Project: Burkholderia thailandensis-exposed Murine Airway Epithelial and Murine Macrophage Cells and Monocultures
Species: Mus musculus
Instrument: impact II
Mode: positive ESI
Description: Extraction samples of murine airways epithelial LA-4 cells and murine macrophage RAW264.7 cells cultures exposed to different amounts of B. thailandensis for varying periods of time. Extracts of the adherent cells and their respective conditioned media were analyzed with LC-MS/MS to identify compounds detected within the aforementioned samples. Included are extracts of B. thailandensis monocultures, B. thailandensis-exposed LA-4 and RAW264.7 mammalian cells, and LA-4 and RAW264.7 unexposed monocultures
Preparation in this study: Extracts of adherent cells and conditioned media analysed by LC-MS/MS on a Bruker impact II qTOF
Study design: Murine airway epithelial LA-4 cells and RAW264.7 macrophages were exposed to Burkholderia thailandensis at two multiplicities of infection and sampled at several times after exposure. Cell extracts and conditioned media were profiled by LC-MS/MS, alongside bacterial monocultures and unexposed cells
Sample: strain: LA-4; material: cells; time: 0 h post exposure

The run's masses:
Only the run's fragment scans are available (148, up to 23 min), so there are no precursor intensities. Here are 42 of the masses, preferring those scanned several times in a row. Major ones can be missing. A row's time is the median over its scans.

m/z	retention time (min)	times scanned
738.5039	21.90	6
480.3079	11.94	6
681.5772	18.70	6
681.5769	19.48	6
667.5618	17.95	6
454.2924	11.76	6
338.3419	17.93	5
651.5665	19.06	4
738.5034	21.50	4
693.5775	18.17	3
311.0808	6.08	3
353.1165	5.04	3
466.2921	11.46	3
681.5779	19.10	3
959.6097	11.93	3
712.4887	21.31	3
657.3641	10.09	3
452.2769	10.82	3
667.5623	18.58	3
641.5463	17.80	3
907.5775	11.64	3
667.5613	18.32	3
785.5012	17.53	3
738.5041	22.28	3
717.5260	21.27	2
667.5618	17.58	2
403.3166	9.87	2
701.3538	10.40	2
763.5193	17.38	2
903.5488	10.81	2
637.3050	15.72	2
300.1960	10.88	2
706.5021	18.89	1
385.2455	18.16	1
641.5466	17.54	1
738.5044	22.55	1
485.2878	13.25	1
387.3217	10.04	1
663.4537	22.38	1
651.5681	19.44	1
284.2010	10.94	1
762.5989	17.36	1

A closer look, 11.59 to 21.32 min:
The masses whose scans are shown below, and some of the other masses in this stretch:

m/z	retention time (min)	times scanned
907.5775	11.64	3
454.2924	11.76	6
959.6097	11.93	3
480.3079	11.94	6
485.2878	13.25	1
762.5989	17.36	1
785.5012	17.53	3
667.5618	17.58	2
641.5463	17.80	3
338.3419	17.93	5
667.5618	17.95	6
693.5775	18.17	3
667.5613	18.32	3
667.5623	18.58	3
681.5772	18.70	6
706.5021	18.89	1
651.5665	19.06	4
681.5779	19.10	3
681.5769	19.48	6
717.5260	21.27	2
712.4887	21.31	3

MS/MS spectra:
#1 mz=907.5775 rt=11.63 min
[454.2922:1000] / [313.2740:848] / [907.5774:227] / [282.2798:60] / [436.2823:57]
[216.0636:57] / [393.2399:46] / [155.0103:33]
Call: Composition C42H89N2O14P2+; not identified further. Estimated probability 1.00. Likely class: Glycerophospholipids.
Assigned peaks:
216.0636 C5H15NO6P+
282.2798 C18H36NO+
313.2740 C19H37O3+
907.5774 precursor

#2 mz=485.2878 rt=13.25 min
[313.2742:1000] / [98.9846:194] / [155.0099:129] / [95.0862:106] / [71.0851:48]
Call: A weak lead: LPG 16:0, C22H45O9P, [M+H]+. Estimated probability 0.69.
Assigned peaks:
71.0851 C5H11+
95.0862 C7H11+
98.9846 H4O4P+
155.0099 C3H8O5P+
313.2742 C19H37O3+

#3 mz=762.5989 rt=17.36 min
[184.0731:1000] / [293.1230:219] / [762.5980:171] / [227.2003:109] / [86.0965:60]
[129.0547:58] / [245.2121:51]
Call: phosphatidylcholine; PC 34:0; C42H84NO8P; [M+H]+.
Assigned peaks:
86.0965 C5H12N+
129.0547 C6H9O3+
184.0731 C5H15NO4P+
227.2003 C14H27O2+
245.2121 C14H29O3+
762.5980 precursor

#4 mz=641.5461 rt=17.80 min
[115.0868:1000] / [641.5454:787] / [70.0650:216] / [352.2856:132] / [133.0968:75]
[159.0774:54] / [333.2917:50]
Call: Likely formula C37H72N2O6 ([M+H]+, ion C37H73N2O6+). Estimated probability 0.83. Likely class: Carboxylic acids and derivatives.
Assigned peaks:
70.0650 C4H8N+
115.0868 C5H11N2O+
133.0968 C5H13N2O2+
159.0774 C6H11N2O3+
333.2917 C21H37N2O+
352.2856 C21H38NO3+
641.5454 precursor

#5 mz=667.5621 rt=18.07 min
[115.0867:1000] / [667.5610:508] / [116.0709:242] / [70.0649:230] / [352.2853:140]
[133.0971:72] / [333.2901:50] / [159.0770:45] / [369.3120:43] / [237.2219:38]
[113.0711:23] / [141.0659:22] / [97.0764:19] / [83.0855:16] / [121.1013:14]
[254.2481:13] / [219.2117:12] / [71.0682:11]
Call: Likely formula C39H74N2O6 ([M+H]+, ion C39H75N2O6+). Estimated probability 0.87. Likely class: Carboxylic acids and derivatives.
Ranked candidates for C39H74N2O6 [M+H]+:
CCCCCCC=CCCCCCCCC(O)CC(=O)OC(CCCCCCCCCCCCC)CC(=O)NC(CCCN)C(=O)O (in silico), p=0.11
none of these, p=0.89
Assigned peaks:
70.0649 C4H8N+
115.0867 C5H11N2O+
116.0709 C5H10NO2+
133.0971 C5H13N2O2+
159.0770 C6H11N2O3+
333.2901 C21H37N2O+
352.2853 C21H38NO3+
369.3120 C21H41N2O3+
667.5610 precursor

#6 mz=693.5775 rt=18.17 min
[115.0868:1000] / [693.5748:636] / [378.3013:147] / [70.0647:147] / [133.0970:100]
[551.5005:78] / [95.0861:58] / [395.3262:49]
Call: Likely formula C41H76N2O6 ([M+H]+, ion C41H77N2O6+). Estimated probability 0.92.
Assigned peaks:
70.0647 C4H8N+
95.0861 C7H11+
115.0868 C5H11N2O+
133.0970 C5H13N2O2+
378.3013 C23H40NO3+
395.3262 C23H43N2O3+
551.5005 C35H67O4+
693.5748 precursor

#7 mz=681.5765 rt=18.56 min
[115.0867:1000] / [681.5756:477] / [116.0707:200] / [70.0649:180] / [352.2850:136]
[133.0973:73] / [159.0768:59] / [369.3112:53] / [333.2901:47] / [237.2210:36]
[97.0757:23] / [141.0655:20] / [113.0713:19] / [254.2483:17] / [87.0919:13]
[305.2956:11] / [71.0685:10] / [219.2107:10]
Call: [M+H]+ of C40H76N2O6; a weak lead is CCCCCCCCCCCCCC(CC(=O)NC(CCCN)C(=O)O)OC(=O)CC(O)CCCCCCCC1CC1CCCCCC or something close to it. Estimated probability 0.53. Likely class: Carboxylic acids and derivatives.
Assigned peaks:
70.0649 C4H8N+
115.0867 C5H11N2O+
116.0707 C5H10NO2+
133.0973 C5H13N2O2+
159.0768 C6H11N2O3+
333.2901 C21H37N2O+
352.2850 C21H38NO3+
369.3112 C21H41N2O3+
681.5756 precursor

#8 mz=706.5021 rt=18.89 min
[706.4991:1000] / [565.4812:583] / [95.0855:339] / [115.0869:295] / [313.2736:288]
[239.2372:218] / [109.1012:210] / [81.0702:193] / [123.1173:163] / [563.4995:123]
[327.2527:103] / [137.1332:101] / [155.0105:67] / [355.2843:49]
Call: Composition C37H73NO9P+; not identified further. Estimated probability 0.94. Likely class: Glycerophospholipids.
Assigned peaks:
81.0702 C6H9+
95.0855 C7H11+
109.1012 C8H13+
123.1173 C9H15+
137.1332 C10H17+
155.0105 C3H8O5P+
239.2372 C16H31O+
313.2736 C19H37O3+
327.2527 C19H35O4+
355.2843 C21H39O4+
565.4812 C35H65O5+
706.4991 precursor

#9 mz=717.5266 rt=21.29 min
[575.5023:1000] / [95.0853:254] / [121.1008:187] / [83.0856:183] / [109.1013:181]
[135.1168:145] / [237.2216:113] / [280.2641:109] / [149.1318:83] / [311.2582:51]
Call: A weak lead: PE 34:2, C39H74NO8P, [M+H]+. The selected precursor is its M+1 isotope peak. Estimated probability 0.66.

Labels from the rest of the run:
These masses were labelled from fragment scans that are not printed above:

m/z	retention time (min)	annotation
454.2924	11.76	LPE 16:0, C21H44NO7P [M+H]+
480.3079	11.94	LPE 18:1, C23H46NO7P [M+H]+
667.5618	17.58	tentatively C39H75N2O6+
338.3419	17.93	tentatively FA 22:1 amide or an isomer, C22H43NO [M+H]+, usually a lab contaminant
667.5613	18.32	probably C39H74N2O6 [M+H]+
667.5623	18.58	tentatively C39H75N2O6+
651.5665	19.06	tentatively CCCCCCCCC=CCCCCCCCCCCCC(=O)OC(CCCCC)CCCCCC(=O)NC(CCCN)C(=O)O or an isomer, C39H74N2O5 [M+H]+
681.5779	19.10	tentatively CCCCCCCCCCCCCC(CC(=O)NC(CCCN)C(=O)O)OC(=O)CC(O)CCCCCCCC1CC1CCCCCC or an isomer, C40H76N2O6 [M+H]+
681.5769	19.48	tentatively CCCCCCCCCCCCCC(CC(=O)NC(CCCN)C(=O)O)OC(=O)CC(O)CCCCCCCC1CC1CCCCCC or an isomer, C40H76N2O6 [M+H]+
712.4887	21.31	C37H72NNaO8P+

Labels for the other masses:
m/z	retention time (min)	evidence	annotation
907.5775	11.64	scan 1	C42H89N2O14P2+
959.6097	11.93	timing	probably [2M+H]+ of the molecule that gives 480.3079 (LPE 18:1)
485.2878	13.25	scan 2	tentatively LPG 16:0, C22H45O9P [M+H]+
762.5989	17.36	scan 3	PC 34:0, C42H84NO8P [M+H]+
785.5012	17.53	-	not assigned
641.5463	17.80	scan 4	probably C37H72N2O6 [M+H]+
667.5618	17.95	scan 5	probably C39H74N2O6 [M+H]+
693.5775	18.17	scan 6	probably C41H76N2O6 [M+H]+
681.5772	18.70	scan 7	tentatively CCCCCCCCCCCCCC(CC(=O)NC(CCCN)C(=O)O)OC(=O)CC(O)CCCCCCCC1CC1CCCCCC or an isomer, C40H76N2O6 [M+H]+
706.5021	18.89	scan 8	C37H73NO9P+
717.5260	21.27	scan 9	perhaps an isotope peak of C39H75NO8P+

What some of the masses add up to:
- At 11.94 min, 2 masses probably come from one molecule, LPE 18:1 (C23H46NO7P): 480.3079 [M+H]+ and 959.6097 [2M+H]+.